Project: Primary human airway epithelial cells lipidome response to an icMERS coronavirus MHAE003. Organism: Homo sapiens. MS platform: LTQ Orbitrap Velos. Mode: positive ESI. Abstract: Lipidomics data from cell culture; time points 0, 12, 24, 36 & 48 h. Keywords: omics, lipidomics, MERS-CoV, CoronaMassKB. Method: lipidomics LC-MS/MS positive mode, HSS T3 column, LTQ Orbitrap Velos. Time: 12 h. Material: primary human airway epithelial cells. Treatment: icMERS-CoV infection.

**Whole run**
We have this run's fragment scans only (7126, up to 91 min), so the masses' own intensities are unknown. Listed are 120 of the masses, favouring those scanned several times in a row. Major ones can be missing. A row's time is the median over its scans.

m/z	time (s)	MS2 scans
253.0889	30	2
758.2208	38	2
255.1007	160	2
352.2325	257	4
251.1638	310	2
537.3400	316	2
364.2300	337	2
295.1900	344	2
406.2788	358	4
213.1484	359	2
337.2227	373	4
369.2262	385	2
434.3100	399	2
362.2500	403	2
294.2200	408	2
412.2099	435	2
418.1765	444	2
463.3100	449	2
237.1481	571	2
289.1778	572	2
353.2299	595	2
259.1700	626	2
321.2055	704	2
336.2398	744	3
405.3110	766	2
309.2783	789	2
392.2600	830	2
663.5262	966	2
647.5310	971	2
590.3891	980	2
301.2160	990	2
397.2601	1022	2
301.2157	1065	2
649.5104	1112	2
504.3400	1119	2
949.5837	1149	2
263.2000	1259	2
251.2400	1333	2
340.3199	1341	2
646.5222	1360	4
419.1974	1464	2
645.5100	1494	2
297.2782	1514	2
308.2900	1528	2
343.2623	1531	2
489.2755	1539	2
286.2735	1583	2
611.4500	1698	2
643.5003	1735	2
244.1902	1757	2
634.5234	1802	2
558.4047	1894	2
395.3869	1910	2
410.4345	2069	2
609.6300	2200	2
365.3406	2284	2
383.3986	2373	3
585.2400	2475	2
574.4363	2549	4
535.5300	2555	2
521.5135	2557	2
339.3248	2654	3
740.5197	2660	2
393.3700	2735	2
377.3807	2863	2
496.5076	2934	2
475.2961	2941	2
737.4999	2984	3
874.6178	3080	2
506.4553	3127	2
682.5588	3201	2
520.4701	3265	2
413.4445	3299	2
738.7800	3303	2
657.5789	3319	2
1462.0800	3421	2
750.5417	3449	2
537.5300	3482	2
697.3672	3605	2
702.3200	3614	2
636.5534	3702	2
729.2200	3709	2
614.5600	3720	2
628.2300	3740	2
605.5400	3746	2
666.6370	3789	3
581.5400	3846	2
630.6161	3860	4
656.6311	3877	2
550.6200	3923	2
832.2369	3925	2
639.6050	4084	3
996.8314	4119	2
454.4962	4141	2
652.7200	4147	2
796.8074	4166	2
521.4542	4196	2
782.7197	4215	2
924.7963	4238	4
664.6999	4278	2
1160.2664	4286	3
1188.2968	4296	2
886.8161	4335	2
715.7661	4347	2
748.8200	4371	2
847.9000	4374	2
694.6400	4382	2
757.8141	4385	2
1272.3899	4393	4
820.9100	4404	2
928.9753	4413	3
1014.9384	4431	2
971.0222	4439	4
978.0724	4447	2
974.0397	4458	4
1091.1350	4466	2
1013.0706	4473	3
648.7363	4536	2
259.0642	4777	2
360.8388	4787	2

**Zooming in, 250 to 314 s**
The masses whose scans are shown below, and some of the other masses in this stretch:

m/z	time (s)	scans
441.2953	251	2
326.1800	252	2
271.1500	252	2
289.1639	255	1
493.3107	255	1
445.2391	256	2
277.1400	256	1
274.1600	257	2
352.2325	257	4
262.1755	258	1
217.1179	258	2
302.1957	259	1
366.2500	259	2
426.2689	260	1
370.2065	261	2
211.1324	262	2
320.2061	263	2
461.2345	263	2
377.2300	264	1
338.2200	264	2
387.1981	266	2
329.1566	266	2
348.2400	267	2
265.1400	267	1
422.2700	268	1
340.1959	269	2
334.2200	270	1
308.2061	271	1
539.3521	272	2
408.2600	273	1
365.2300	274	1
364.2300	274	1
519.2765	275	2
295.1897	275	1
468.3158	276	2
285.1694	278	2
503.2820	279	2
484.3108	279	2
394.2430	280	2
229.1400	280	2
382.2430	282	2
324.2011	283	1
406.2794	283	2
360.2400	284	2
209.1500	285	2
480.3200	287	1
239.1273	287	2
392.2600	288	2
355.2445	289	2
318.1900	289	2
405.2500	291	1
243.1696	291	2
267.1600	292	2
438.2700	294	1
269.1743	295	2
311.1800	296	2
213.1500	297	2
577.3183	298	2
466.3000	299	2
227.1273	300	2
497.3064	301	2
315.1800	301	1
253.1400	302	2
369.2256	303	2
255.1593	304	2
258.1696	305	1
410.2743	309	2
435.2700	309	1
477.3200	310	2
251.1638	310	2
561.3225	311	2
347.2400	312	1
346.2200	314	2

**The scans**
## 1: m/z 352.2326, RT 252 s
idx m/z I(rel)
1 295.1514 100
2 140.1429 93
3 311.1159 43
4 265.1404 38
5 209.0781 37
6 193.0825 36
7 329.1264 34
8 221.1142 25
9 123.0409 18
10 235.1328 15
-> The ion is C16H34NO7+. This scan alone may not settle the call. Some main peaks are unassigned, so the spectrum may be mixed.

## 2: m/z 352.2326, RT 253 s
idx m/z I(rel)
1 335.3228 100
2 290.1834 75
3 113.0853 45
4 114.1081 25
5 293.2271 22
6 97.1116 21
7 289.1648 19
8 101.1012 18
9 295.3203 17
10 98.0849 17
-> The ion is C16H34NO7+. This scan alone may not settle the call. Some main peaks are unassigned, so the spectrum may be mixed.

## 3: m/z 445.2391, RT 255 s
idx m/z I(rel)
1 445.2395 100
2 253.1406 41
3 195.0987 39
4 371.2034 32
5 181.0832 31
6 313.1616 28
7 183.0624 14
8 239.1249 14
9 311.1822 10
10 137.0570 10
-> Best ion formula, uncertain: C20H38NaO9+. Estimated probability 0.69.
Fragment ions: 137.0570 C6H10NaO2+; 181.0832 C8H14NaO3+; 183.0624 C7H12NaO4+; 195.0987 C9H16NaO3+; 239.1249 C11H20NaO4+; 253.1406 C12H22NaO4+; 311.1822 C15H28NaO5+; 313.1616 C14H26NaO6+; 445.2395 C20H38NaO9+ precursor

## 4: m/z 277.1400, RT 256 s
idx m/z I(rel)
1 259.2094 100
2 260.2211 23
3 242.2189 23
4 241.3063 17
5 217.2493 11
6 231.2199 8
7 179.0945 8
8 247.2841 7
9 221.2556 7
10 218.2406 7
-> Best ion formula, uncertain: C14H22NaO4+. Another ion of the same compound would help confirm this. Some main peaks are unassigned, so the spectrum may be mixed.

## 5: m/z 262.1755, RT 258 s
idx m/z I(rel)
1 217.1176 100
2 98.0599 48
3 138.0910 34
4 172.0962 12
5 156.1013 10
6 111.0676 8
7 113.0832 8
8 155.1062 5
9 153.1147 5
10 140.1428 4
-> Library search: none. Ranked ion formulas (unconfirmed): C11H24N3O4+, score 0.49. Neutral losses: C2H7N to 217.1176.

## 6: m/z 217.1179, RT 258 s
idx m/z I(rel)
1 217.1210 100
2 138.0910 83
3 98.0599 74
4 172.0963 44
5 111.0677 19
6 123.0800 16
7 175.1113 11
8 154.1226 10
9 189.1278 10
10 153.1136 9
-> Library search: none. Ranked ion formulas (unconfirmed): C9H17N2O4+, score 0.75. The first would be C9H16N2O4 as [M+H]+. Assuming C9H17N2O4+: fragments: 172.0963 C8H14NO3+, 138.0910 C8H12NO+, 123.0800 C8H11O+, 98.0599 C5H8NO+. Neutral losses: CH3NO to 172.0963.

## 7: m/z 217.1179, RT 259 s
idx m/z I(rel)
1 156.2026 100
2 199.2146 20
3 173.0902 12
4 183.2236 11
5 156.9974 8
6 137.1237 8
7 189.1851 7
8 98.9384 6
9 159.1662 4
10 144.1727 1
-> The ion is C9H17N2O4+. This scan alone may not settle the call. Some main peaks are unassigned, so the spectrum may be mixed.

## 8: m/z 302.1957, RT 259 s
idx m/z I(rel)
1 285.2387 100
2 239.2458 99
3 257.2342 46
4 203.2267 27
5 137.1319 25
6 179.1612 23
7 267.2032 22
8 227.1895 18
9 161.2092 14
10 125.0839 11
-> Best ion formula, uncertain: C15H28NO5+. This scan alone may not settle the call. Some main peaks are unassigned, so the spectrum may be mixed.

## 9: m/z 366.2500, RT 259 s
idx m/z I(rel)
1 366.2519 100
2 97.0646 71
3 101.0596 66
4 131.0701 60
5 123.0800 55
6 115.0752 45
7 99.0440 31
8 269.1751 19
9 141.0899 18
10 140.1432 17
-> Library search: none. Formula: undetermined. Small ions: 140.1432 C9H18N+.

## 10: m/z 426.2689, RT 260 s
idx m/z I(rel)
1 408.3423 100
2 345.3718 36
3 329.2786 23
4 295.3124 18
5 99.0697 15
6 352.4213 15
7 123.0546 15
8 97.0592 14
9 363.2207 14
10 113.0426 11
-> Best ion formula, uncertain: C19H40NO9+. This scan alone may not settle the call. Some main peaks are unassigned, so the spectrum may be mixed.

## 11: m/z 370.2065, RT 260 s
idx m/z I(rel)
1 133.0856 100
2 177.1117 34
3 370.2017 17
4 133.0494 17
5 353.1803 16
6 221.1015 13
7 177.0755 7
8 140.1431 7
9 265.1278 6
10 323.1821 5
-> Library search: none. Ranked ion formulas (unconfirmed): C15H32NO9+, score 0.64. Assuming C15H32NO9+: peaks explained: 353.1803 C15H29O9+, 265.1278 C11H21O7+, 221.1015 C9H17O6+, 177.1117 C8H17O4+, 177.0755 C7H13O5+, 133.0856 C6H13O3+, 133.0494 C5H9O4+. Neutral losses: NH3 to 353.1803.

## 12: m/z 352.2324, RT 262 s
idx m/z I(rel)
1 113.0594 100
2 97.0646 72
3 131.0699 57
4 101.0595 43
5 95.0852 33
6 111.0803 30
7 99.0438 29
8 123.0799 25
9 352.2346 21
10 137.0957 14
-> Likely formula C16H30O7 ([M+NH4]+, ion C16H34NO7+). Estimated probability 0.87.
Fragment ions: 95.0852 C7H11+; 97.0646 C6H9O+; 99.0438 C5H7O2+; 101.0595 C5H9O2+; 111.0803 C7H11O+; 113.0594 C6H9O2+; 123.0799 C8H11O+; 131.0699 C6H11O3+; 137.0957 C9H13O+; 352.2346 C16H34NO7+ precursor

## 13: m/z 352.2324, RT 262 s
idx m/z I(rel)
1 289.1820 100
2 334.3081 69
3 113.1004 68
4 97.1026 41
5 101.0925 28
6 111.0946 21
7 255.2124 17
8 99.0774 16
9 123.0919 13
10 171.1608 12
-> The ion is C16H34NO7+. This scan alone may not settle the call. Some main peaks are unassigned, so the spectrum may be mixed.

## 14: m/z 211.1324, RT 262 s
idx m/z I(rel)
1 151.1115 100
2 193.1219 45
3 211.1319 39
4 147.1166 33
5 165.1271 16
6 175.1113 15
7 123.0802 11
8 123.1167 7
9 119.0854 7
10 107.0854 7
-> Likely formula C12H18O3 ([M+H]+, ion C12H19O3+). Estimated probability 0.85.
Fragment ions: 107.0854 C8H11+; 119.0854 C9H11+ (C3H8O3 lost); 123.0802 C8H11O+ (C4H8O2 lost); 123.1167 C9H15+ (C3H4O3 lost); 147.1166 C11H15+ (CH2O2 + H2O lost); 151.1115 C10H15O+ (C2H4O2 lost); 165.1271 C11H17O+ (CH2O2 lost); 175.1113 C12H15O+ (2 H2O lost); 193.1219 C12H17O2+ (H2O lost); 211.1319 C12H19O3+ precursor

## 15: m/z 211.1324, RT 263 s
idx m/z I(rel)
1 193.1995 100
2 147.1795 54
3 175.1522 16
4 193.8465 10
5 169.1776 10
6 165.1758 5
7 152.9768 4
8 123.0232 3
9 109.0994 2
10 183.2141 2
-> The ion is C12H19O3+. This scan alone may not settle the call. Some main peaks are unassigned, so the spectrum may be mixed.

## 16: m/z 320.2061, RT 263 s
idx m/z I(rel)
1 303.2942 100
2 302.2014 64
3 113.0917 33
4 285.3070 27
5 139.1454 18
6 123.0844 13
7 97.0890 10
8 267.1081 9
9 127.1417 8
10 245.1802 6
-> The ion is C15H30NO6+. This scan alone may not settle the call. Some main peaks are unassigned, so the spectrum may be mixed.

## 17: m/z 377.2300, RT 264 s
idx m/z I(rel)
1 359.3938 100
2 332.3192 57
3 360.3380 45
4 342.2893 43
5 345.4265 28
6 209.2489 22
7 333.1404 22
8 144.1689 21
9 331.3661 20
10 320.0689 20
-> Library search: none. Formula: undetermined.

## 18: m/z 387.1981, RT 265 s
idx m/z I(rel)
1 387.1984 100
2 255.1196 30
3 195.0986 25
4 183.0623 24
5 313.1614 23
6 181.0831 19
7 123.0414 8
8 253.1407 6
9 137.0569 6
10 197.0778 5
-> Likely formula C17H32O8 ([M+Na]+, ion C17H32NaO8+). Estimated probability 0.86.
Fragment ions: 123.0414 C5H8NaO2+; 137.0569 C6H10NaO2+; 181.0831 C8H14NaO3+; 183.0623 C7H12NaO4+; 195.0986 C9H16NaO3+; 197.0778 C8H14NaO4+; 253.1407 C12H22NaO4+; 255.1196 C11H20NaO5+; 313.1614 C14H26NaO6+ (C3H6O2 lost); 387.1984 C17H32NaO8+ precursor

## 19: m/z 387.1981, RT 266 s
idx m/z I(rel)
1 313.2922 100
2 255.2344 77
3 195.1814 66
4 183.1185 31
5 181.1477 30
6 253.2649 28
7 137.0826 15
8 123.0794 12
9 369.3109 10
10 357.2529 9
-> Best ion formula, uncertain: C17H32NaO8+. This scan alone may not settle the call. Some main peaks are unassigned, so the spectrum may be mixed.

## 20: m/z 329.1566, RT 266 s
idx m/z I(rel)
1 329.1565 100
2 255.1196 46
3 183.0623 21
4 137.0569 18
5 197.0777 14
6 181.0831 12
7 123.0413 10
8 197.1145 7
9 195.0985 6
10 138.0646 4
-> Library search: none. Ranked ion formulas (unconfirmed): C14H26NaO7+, score 0.11. Neutral losses: C5H8O4 to 197.1145.

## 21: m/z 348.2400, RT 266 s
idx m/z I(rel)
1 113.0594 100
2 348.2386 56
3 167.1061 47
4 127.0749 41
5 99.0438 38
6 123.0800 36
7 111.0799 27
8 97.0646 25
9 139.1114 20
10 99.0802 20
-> Best ion formula, uncertain: C17H34NO6+. Estimated probability 0.78.
Fragment ions: 97.0646 C6H9O+; 99.0438 C5H7O2+; 99.0802 C6H11O+; 111.0799 C7H11O+; 113.0594 C6H9O2+; 123.0800 C8H11O+; 127.0749 C7H11O2+; 139.1114 C9H15O+; 167.1061 C10H15O2+; 348.2386 C17H34NO6+ precursor

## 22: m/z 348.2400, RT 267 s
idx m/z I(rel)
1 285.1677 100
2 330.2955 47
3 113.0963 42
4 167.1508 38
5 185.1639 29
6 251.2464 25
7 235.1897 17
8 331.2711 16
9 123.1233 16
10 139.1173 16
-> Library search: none. Formula: undetermined. Small ions: 113.0963 C7H13O+.

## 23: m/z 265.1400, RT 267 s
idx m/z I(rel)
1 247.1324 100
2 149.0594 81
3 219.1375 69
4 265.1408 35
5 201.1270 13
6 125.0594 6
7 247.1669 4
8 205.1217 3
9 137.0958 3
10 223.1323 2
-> Best ion formula, uncertain: C10H21N2O6+. The call may need more than this one scan.

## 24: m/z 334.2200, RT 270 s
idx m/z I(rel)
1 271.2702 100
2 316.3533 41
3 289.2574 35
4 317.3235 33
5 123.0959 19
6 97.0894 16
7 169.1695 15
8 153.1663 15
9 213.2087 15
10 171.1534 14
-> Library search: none. Formula: undetermined. Small ions: 169.1695 C10H21N2+.

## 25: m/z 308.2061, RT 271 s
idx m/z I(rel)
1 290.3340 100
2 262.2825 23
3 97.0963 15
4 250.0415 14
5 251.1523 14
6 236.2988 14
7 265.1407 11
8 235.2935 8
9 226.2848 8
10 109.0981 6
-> Best ion formula, uncertain: C14H30NO6+. Another ion of the same compound would help confirm this. Some main peaks are unassigned, so the spectrum may be mixed.

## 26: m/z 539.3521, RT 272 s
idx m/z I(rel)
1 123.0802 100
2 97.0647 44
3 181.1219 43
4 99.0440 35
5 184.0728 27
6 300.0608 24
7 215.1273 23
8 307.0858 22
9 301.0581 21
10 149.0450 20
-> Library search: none. Formula: undetermined.

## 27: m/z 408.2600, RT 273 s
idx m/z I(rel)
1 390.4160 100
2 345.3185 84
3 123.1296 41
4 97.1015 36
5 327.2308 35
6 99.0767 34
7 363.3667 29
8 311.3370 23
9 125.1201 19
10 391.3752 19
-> Best ion formula, uncertain: C19H38NO8+. This scan alone may not settle the call. Some main peaks are unassigned, so the spectrum may be mixed.

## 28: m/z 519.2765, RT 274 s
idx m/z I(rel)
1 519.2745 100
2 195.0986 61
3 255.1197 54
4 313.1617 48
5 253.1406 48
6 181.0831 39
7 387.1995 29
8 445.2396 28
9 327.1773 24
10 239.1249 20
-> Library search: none. Ranked ion formulas (unconfirmed): C23H44NaO11+, score 0.15.

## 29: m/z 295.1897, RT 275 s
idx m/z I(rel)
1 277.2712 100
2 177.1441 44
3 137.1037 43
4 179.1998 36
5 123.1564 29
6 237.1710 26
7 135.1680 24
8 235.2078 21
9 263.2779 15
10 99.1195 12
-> The ion is C17H27O4+. This scan alone may not settle the call. Some main peaks are unassigned, so the spectrum may be mixed.

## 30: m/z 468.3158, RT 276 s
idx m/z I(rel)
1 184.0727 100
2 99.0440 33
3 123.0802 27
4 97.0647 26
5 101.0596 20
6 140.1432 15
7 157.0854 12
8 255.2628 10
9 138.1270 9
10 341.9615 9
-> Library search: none. Formula: undetermined. Small ions: 140.1432 C9H18N+, 138.1270 C9H16N+.

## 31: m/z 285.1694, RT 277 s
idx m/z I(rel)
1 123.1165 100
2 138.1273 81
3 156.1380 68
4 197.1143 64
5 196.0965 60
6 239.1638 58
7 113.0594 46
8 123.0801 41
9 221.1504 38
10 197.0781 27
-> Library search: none. Ranked ion formulas (unconfirmed): C16H21N4O+, score 0.23. Neutral losses: CH2O2 to 239.1638, C6H10O5 to 123.1165. Small ions: 138.1273 C9H16N+, 123.1165 C9H15+.

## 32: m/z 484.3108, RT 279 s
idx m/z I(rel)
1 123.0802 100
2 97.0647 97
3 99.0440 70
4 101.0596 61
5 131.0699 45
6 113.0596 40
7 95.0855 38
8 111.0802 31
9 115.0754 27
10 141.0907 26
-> Likely formula C22H42O10 ([M+NH4]+, ion C22H46NO10+). Estimated probability 0.73.
Fragment ions: 95.0855 C7H11+; 97.0647 C6H9O+; 99.0440 C5H7O2+; 101.0596 C5H9O2+; 111.0802 C7H11O+; 113.0596 C6H9O2+; 115.0754 C6H11O2+; 123.0802 C8H11O+; 131.0699 C6H11O3+; 141.0907 C8H13O2+

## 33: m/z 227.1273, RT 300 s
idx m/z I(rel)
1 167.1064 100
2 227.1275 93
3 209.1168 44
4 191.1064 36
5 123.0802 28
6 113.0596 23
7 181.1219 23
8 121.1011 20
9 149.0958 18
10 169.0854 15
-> Likely formula C12H18O4 ([M+H]+, ion C12H19O4+). Estimated probability 0.90.
Fragment ions: 113.0596 C6H9O2+; 121.1011 C9H13+; 123.0802 C8H11O+; 149.0958 C10H13O+ (C2H6O3 lost); 167.1064 C10H15O2+ (C2H4O2 lost); 169.0854 C9H13O3+ (C3H6O lost); 181.1219 C11H17O2+ (CH2O2 lost); 191.1064 C12H15O2+ (2 H2O lost); 209.1168 C12H17O3+ (H2O lost); 227.1275 C12H19O4+ precursor

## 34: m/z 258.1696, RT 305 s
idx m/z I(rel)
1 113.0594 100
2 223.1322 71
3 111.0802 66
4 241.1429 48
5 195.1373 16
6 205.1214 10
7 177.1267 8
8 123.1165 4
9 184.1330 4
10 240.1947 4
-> The ion is C13H24NO4+. Estimated probability 1.00. Likely class: Lactones.
Fragment ions: 111.0802 C7H11O+; 113.0594 C6H9O2+; 123.1165 C9H15+; 177.1267 C12H17O+; 184.1330 C10H18NO2+ (C3H6O2 lost); 195.1373 C12H19O2+ (CH5NO2 lost); 205.1214 C13H17O2+ (2 H2O + NH3 lost); 223.1322 C13H19O3+ (H2O + NH3 lost); 241.1429 C13H21O4+ (NH3 lost)

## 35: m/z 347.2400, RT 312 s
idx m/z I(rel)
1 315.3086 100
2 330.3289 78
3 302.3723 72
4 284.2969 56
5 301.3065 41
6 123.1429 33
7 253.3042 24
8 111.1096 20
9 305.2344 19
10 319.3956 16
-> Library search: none. Formula: undetermined.

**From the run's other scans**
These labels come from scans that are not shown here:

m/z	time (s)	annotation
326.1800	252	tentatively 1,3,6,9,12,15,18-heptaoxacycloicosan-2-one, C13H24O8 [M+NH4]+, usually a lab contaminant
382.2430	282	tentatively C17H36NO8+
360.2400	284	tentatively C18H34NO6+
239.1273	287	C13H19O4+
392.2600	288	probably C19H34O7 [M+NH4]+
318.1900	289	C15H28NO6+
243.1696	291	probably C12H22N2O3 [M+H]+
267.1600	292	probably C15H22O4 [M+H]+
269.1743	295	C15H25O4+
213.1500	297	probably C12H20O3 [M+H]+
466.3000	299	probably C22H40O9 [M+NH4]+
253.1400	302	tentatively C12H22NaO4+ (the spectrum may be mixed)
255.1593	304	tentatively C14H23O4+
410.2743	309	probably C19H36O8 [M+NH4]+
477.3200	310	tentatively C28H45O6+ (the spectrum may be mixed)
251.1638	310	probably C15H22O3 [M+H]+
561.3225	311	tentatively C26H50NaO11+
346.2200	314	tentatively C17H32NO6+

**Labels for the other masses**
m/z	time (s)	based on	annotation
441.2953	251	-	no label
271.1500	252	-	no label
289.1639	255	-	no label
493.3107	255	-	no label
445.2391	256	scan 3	tentatively C20H38NaO9+
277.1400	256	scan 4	tentatively C14H22NaO4+ (the spectrum may be mixed)
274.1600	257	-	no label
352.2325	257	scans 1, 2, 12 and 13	probably C16H30O7 [M+NH4]+
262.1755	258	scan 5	no label
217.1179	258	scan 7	probably C9H17N2O4+ (the spectrum may be mixed)
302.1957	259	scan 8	tentatively C15H28NO5+ (the spectrum may be mixed)
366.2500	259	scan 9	no label
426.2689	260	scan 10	tentatively C19H40NO9+ (the spectrum may be mixed)
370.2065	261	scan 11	no label
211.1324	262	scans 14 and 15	probably C12H18O3 [M+H]+
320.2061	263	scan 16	probably C15H30NO6+ (the spectrum may be mixed)
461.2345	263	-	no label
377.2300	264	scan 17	no label
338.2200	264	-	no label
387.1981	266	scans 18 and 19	probably C17H32O8 [M+Na]+
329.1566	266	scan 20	no label
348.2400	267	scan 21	tentatively C17H34NO6+
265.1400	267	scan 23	tentatively C10H21N2O6+
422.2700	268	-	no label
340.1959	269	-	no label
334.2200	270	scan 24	no label
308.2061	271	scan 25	tentatively C14H30NO6+ (the spectrum may be mixed)
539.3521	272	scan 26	no label
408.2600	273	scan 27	tentatively C19H38NO8+ (the spectrum may be mixed)
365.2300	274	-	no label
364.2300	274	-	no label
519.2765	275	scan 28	no label
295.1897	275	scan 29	probably C17H27O4+ (the spectrum may be mixed)
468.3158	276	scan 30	no label
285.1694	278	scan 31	no label
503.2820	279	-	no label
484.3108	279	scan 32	probably C22H42O10 [M+NH4]+
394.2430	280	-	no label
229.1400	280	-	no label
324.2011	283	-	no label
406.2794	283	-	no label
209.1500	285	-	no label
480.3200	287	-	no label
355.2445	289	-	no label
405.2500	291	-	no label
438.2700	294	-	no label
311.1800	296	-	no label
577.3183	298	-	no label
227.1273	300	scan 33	probably C12H18O4 [M+H]+
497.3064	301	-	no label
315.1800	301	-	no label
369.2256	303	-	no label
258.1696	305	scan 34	C13H24NO4+
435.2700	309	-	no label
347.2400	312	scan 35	no label